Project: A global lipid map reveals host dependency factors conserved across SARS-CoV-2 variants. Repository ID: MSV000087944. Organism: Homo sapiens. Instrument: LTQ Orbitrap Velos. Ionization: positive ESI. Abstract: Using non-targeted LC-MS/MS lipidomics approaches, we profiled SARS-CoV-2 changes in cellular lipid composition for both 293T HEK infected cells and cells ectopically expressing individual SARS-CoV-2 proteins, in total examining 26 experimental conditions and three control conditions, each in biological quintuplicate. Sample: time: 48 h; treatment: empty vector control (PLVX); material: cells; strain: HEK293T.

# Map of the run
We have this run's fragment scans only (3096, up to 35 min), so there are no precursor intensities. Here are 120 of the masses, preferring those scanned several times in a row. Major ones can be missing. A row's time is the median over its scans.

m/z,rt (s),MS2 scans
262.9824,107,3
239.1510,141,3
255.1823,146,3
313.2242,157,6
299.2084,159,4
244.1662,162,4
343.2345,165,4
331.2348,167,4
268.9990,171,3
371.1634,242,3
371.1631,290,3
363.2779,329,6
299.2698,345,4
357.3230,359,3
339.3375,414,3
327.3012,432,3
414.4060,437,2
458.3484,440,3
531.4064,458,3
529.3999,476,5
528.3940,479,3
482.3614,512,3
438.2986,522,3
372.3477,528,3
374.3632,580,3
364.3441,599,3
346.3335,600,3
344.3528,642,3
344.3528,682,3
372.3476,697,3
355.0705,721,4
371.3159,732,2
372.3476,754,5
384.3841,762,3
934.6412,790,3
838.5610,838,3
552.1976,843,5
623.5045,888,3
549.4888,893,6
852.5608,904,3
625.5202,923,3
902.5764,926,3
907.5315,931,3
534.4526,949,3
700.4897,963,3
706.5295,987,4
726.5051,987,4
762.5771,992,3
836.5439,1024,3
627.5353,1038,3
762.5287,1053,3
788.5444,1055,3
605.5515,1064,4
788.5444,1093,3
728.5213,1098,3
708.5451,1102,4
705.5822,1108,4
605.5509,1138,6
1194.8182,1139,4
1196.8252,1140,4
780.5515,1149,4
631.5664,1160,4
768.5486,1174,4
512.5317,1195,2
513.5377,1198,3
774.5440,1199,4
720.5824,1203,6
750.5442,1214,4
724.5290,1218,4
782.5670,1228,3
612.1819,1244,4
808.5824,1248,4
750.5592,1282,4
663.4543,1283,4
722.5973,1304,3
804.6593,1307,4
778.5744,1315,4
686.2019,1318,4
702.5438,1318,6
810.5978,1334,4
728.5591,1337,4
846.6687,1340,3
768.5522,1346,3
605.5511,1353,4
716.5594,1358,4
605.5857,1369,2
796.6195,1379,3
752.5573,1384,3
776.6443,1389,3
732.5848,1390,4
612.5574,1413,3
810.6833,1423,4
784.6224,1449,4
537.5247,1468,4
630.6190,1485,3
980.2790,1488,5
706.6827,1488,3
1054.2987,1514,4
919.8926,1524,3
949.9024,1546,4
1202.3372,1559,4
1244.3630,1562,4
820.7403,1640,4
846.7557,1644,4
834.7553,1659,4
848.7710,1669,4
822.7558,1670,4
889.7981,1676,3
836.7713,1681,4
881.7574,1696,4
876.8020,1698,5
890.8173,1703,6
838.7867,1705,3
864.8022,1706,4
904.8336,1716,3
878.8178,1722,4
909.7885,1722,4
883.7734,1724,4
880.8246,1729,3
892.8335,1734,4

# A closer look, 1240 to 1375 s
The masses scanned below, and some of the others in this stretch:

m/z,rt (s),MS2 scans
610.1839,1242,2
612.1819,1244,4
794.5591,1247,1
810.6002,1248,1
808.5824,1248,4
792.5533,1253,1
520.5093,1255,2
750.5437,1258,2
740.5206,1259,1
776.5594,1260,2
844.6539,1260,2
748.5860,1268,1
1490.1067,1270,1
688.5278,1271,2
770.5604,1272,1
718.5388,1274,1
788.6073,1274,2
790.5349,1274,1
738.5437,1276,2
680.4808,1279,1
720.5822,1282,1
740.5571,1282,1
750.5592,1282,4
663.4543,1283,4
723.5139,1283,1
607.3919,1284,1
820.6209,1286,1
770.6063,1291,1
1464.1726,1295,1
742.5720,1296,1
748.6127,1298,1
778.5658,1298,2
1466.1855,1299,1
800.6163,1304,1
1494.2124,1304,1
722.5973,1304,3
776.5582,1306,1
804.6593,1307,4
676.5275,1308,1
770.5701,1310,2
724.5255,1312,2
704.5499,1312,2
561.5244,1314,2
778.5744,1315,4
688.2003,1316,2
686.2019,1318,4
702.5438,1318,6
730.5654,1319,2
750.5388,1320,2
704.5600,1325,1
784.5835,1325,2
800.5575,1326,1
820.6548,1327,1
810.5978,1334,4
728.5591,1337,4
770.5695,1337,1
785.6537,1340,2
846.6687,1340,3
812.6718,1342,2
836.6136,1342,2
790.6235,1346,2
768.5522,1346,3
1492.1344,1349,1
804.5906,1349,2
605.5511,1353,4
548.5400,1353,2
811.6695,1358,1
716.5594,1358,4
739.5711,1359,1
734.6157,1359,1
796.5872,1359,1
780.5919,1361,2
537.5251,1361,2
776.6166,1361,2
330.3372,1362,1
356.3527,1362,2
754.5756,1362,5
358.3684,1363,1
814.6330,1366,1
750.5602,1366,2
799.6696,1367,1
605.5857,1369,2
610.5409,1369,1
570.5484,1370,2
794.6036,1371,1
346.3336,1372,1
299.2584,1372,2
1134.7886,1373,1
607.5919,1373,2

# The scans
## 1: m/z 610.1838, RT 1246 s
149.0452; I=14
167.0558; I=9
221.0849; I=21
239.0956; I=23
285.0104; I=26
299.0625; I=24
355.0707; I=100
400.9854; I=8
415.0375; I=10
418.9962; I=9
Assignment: Likely siloxane background ion. (p = 0.95)

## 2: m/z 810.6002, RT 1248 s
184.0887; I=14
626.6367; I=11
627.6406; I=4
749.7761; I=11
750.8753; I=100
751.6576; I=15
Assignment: Ion formula probably C46H85NO8P+. This scan alone may not settle the call. Much of the strong signal is not assigned to this ion.

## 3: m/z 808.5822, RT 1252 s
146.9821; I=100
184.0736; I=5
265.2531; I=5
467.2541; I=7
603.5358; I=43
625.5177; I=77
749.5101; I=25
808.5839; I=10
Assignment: Ion formula C44H84NNaO8P+; adduct and structure open. (p = 0.95). Likely class: Glycerophospholipids.
Fragment ions: 808.5839 C44H84NNaO8P+ (precursor) | 749.5101 C41H75NaO8P+ | 603.5358 C39H71O4+ | 467.2541 C23H41NaO6P+ | 265.2531 C18H33O+ | 146.9821 C2H5NaO4P+

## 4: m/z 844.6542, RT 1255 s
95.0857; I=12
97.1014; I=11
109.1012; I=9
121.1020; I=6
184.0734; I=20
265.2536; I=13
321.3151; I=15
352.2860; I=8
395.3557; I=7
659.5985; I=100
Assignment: Fragments with one fitting formula: 121.1020 C9H13+, 109.1012 C8H13+, 97.1014 C7H13+, 95.0857 C7H11+.

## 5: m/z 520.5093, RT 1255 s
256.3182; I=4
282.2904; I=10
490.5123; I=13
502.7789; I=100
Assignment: Likely inorganic or metal-containing ion. (p = 0.80)

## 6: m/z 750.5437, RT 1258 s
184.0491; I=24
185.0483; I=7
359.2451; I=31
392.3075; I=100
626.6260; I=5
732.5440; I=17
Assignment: Probably PE 38:4, C43H78NO8P, as [M+H-H2O]+. This scan alone may not settle the call. (p = 0.79).
Fragment ions: 359.2451 C22H33NO3+•

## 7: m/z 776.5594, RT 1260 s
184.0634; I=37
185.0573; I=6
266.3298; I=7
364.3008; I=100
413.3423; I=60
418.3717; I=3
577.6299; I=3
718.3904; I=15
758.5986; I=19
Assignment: Ion formula probably C45H79NO7P+. (p = 0.71).
Fragment ions: 413.3423 C28H45O2+ | 364.3008 C26H38N+ | 185.0573 C5H14O5P+

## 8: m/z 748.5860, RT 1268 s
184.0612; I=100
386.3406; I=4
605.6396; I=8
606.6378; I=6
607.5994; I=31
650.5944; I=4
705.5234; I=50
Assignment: Probably PC 33:0, C41H82NO8P, as [M+H]+. This scan alone may not settle the call. (p = 0.85).
Fragment ions: 184.0612 C8H10NO4+

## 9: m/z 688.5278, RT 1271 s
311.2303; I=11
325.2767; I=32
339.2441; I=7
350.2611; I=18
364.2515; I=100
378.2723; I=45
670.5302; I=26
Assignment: Ion formula probably C38H75NO7P+. This scan alone may not settle the call.

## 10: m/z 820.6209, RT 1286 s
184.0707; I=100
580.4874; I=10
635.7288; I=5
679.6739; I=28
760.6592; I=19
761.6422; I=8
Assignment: Ion formula probably C48H87NO7P+.

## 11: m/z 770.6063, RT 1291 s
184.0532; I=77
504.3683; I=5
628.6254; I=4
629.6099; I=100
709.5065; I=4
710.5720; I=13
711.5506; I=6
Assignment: Ion formula probably C44H85NO7P+. This scan alone may not settle the call.

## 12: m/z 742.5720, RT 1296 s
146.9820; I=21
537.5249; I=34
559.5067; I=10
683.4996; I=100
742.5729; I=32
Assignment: Ion C40H82NNaO7P+, likely [M+Na]+ of C40H82NO7P; structure open. (p = 0.95). Likely class: Glycerophospholipids.
Fragment ions: 742.5729 C40H82NNaO7P+ (precursor) | 683.4996 C37H73NaO7P+ | 559.5067 C35H68NaO3+ | 537.5249 C35H69O3+ | 146.9820 C2H5NaO4P+

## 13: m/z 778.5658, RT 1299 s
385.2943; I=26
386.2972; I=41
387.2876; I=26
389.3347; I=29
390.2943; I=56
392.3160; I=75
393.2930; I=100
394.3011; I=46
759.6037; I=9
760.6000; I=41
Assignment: Ion formula probably C45H79NO7P+. What was isolated is the M+2 isotope of that ion. (p = 0.64)

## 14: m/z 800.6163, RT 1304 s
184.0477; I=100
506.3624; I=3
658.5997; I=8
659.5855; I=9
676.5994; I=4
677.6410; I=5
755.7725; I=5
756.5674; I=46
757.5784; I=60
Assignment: Ion formula probably C45H87NO8P+. This scan alone may not settle the call. (p = 0.89).
Fragment ions: 757.5784 C43H82O8P+ | 756.5674 C43H81O8P+•

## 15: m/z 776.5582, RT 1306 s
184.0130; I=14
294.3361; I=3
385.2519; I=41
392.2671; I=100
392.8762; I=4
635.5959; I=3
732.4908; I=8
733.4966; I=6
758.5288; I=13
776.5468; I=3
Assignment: Ion formula probably C45H79NO7P+. This scan alone may not settle the call.

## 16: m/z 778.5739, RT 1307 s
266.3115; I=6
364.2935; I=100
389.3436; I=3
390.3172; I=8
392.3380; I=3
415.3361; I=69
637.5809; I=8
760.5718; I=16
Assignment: Ion formula C45H81NO7P+; adduct and structure open. This scan alone may not settle the call. Much of the strong signal is not assigned to this ion.

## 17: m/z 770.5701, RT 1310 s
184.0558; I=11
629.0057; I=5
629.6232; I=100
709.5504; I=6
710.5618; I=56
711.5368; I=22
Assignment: Ion formula probably C43H81NO8P+. This scan alone may not settle the call. Much of the strong signal is not assigned to this ion.

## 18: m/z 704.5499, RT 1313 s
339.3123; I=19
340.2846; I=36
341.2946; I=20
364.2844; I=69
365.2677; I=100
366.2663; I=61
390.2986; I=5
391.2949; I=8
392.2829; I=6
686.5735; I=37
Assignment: Ion formula probably C39H77NO7P+. What was isolated is the M+2 isotope of that ion.

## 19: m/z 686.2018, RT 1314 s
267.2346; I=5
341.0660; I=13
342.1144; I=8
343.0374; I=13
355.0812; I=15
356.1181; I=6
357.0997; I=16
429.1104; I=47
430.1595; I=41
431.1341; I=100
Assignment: Likely siloxane background ion. This scan alone may not settle the call. (p = 0.93)

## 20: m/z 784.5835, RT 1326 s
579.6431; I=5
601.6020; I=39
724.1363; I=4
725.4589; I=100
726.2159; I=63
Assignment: Ion formula probably C42H84NNaO8P+. This scan alone may not settle the call. Much of the strong signal is not assigned to this ion.

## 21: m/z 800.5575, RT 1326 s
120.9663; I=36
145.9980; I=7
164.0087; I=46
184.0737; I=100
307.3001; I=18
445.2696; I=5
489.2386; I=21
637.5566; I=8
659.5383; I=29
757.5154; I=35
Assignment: Ion formula probably C45H80NNaO7P+. (p = 0.74). Likely class: Glycerophospholipids.
Fragment ions: 757.5154 C43H75NaO7P+ | 659.5383 C43H72NaO3+ | 489.2386 C25H39NaO6P+ | 445.2696 C21H43NaO6P+ | 307.3001 C21H39O+ | 164.0087 C2H8NNaO4P+ | 145.9980 C2H6NNaO3P+

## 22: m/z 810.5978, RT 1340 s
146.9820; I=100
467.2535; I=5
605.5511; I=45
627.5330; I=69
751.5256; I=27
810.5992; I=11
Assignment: Ion formula probably C44H86NNaO8P+. This scan alone may not settle the call. (p = 0.87).
Fragment ions: 810.5992 C44H86NNaO8P+ (precursor) | 751.5256 C41H77NaO8P+ | 627.5330 C39H72NaO4+ | 467.2535 C23H41NaO6P+ | 146.9820 C2H5NaO4P+

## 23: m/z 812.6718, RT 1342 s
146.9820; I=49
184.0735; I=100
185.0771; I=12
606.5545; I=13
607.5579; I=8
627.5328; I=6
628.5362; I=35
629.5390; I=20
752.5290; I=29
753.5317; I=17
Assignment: Ion formula probably C47H92N2O6P+. What was isolated is the M+1 isotope of that ion.

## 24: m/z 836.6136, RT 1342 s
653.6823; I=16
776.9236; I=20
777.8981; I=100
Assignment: Ion formula probably C46H88NNaO8P+. This scan alone may not settle the call. Much of the strong signal is not assigned to this ion.

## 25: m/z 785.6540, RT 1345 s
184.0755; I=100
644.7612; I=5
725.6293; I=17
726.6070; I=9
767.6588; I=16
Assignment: Ion C45H90N2O6P+, likely [M+H]+ of C45H89N2O6P; structure open. (p = 0.91).
Fragment ions: 184.0755 C12H10NO+

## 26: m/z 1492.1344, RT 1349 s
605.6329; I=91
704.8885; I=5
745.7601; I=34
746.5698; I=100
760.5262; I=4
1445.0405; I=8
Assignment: Ion formula probably C82H161N2O16P2+. This ion alone may not settle the call. Much of the strong signal is not assigned to this ion.

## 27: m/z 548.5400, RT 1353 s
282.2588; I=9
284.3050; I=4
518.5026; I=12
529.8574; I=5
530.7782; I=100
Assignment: Ion formula C36H70NO2+; adduct and structure open. This scan alone may not settle the call. Much of the strong signal is not assigned to this ion.

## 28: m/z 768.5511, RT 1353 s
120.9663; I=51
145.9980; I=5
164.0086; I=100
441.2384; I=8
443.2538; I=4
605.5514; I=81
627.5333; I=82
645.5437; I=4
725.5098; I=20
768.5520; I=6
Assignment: [M+Na]+ of PE 36:1, C41H80NO8P. (p = 0.97).
Fragment ions: 768.5520 C41H80NNaO8P+ (precursor) | 725.5098 C39H75NaO8P+ | 627.5333 C39H72NaO4+ | 605.5514 C39H73O4+ | 443.2538 C21H41NaO6P+ | 441.2384 C21H39NaO6P+ | 164.0086 C2H8NNaO4P+ | 145.9980 C2H6NNaO3P+

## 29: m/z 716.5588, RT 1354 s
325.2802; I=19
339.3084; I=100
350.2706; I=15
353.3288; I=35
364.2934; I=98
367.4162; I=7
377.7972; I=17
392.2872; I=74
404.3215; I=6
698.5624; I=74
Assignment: Ion formula C40H79NO7P+; adduct and structure open. This scan alone may not settle the call. Much of the strong signal is not assigned to this ion.

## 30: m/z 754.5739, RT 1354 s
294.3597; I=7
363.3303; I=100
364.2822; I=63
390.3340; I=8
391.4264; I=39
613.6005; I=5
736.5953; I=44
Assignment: Ion formula probably C43H81NO7P+. This scan alone may not settle the call. Much of the strong signal is not assigned to this ion.

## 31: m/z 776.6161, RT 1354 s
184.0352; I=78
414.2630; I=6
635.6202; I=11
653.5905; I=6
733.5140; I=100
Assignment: Ion formula probably C43H87NO8P+. This scan alone may not settle the call. Much of the strong signal is not assigned to this ion.

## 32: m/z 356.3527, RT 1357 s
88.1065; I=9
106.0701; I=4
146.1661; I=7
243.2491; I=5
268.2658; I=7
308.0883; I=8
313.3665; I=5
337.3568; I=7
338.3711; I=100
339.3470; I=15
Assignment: Ion formula C22H46NO2+; adduct and structure open. Much of the strong signal is not assigned to this ion.

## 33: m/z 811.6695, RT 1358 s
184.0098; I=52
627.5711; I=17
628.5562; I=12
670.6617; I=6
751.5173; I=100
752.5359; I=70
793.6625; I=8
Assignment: Ion formula probably C47H92N2O6P+. This scan alone may not settle the call. Much of the strong signal is not assigned to this ion.

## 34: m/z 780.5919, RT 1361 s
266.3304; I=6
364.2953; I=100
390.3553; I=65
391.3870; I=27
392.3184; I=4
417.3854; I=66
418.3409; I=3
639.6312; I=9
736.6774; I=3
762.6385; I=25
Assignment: Ion formula probably C45H83NO7P+.

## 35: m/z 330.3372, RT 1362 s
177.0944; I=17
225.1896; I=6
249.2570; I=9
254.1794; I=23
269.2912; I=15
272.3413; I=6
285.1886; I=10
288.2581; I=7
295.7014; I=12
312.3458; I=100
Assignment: Ion formula probably C20H44NO2+. Much of the strong signal is not assigned to this ion.

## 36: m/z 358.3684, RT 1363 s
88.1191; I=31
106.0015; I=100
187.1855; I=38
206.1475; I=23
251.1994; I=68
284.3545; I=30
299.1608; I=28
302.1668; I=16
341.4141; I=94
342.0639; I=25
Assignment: Ion formula probably C22H48NO2+.

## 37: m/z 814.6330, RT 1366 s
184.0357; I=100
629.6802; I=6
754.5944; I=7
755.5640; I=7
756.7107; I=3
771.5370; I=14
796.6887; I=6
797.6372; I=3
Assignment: Ion formula probably C46H89NO8P+.

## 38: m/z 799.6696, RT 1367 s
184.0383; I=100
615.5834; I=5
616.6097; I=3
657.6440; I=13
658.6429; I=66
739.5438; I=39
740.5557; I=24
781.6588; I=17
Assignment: Ion formula probably C46H92N2O6P+.

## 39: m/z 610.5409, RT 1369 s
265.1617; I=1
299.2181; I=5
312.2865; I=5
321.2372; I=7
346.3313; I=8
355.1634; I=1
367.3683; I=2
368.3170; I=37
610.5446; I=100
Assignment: Ion formula probably C37H72NO5+. This scan alone may not settle the call. (p = 0.72).
Fragment ions: 610.5446 C37H72NO5+ (precursor) | 368.3170 C22H42NO3+ | 346.3313 C20H44NO3+

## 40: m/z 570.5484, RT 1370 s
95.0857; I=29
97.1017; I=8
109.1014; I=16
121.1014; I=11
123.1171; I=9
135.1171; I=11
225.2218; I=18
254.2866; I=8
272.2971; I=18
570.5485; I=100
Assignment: Fragments with one fitting formula: 135.1171 C10H15+, 123.1171 C9H15+, 121.1014 C9H13+, 109.1014 C8H13+, 97.1017 C7H13+, 95.0857 C7H11+.

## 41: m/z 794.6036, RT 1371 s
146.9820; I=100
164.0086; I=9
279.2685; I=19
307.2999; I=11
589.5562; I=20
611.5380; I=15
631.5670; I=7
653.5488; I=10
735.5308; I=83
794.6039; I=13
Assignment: Tentatively the lipid PC O-36:2 (C44H86NO7P, [M+Na]+). (p = 0.64).
Fragment ions: 794.6039 C44H86NNaO7P+ (precursor) | 735.5308 C41H77NaO7P+ | 611.5380 C39H72NaO3+ | 307.2999 C21H39O+ | 279.2685 C19H35O+ | 164.0086 C2H8NNaO4P+ | 146.9820 C2H5NaO4P+

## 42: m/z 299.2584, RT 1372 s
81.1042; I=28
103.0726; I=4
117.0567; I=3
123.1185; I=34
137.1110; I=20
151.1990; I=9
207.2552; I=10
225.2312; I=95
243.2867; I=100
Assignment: Ion formula C18H35O3+; adduct and structure open. This scan alone may not settle the call. Much of the strong signal is not assigned to this ion.

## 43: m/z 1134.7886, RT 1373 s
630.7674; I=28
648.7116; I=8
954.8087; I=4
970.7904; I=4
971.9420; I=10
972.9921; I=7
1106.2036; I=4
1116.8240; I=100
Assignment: Ion formula probably C60H112NO18+. This scan alone may not settle the call. Much of the strong signal is not assigned to this ion.

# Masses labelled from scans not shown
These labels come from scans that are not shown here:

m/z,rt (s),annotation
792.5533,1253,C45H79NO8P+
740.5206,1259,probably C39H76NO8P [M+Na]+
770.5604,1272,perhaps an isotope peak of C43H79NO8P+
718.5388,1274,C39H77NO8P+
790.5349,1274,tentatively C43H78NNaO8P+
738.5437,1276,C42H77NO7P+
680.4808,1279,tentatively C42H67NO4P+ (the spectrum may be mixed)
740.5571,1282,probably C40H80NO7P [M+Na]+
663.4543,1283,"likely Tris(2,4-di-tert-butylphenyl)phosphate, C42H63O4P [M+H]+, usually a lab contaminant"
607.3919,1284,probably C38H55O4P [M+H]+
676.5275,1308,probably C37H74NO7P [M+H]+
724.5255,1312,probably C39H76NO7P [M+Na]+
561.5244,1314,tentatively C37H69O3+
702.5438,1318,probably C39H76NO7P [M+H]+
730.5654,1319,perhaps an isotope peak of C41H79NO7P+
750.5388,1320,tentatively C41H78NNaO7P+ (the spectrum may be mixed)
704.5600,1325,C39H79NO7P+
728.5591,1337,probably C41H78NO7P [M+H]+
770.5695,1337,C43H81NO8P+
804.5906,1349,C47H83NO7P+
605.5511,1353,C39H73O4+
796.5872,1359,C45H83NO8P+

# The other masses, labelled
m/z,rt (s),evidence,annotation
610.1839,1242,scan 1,probably a siloxane background ion
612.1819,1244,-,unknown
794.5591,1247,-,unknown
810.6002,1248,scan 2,tentatively C46H85NO8P+ (the spectrum may be mixed)
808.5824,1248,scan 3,C44H84NNaO8P+
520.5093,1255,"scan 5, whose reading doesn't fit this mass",unknown
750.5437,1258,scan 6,"likely PE 38:4, C43H78NO8P [M+H-H2O]+"
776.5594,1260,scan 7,tentatively C45H79NO7P+
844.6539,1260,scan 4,unknown
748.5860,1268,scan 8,"likely PC 33:0, C41H82NO8P [M+H]+"
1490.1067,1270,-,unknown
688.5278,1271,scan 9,tentatively C38H75NO7P+
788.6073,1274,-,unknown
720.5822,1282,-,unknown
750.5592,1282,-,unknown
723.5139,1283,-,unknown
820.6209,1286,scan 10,tentatively C48H87NO7P+
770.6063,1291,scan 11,tentatively C44H85NO7P+
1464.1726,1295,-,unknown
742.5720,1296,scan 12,probably C40H82NO7P [M+Na]+
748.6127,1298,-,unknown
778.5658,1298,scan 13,perhaps an isotope peak of C45H79NO7P+
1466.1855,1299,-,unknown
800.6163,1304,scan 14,tentatively C45H87NO8P+
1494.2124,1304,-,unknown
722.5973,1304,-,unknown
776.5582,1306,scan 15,tentatively C45H79NO7P+
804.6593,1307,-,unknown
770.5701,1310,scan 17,tentatively C43H81NO8P+ (the spectrum may be mixed)
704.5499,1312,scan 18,perhaps an isotope peak of C39H77NO7P+
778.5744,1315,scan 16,probably C45H81NO7P+ (the spectrum may be mixed)
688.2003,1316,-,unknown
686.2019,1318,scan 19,probably a siloxane background ion
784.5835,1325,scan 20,tentatively C42H84NNaO8P+ (the spectrum may be mixed)
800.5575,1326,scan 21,tentatively C45H80NNaO7P+
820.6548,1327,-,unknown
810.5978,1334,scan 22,tentatively C44H86NNaO8P+
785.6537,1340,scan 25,probably C45H89N2O6P [M+H]+
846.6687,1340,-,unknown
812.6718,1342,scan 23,perhaps an isotope peak of C47H92N2O6P+
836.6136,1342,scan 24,tentatively C46H88NNaO8P+ (the spectrum may be mixed)
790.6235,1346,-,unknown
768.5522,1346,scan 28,"PE 36:1, C41H80NO8P [M+Na]+"
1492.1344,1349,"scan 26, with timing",probably [2M+H]+ of the molecule that gives 768.5522 (PE 36:1)
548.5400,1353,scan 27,probably C36H70NO2+ (the spectrum may be mixed)
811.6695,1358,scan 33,tentatively C47H92N2O6P+ (the spectrum may be mixed)
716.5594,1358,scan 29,probably C40H79NO7P+ (the spectrum may be mixed)
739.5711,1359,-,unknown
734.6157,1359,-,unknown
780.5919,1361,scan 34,tentatively C45H83NO7P+
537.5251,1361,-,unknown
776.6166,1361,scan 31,tentatively C43H87NO8P+ (the spectrum may be mixed)
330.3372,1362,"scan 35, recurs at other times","tentatively C20H44NO2+ (the spectrum may be mixed) (perhaps background, or a peak's tail)"
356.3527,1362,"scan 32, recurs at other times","probably C22H46NO2+ (the spectrum may be mixed) (perhaps background, or a peak's tail)"
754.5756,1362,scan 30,tentatively C43H81NO7P+ (the spectrum may be mixed)
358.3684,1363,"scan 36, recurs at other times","tentatively C22H48NO2+ (perhaps background, or a peak's tail)"
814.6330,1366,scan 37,tentatively C46H89NO8P+
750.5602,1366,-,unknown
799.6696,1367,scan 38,tentatively C46H92N2O6P+
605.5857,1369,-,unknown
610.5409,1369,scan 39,tentatively C37H72NO5+
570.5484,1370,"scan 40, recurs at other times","unknown (perhaps background, or a peak's tail)"
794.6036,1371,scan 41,"tentatively PC O-36:2, C44H86NO7P [M+Na]+"
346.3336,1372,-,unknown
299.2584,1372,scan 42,probably C18H35O3+ (the spectrum may be mixed)
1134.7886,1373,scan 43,tentatively C60H112NO18+ (the spectrum may be mixed)
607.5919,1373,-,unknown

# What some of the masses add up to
- At 1346 s, 2 masses probably come from one molecule, PE 36:1 (C41H80NO8P): 768.5522 [M+Na]+ and 1492.1344 [2M+H]+.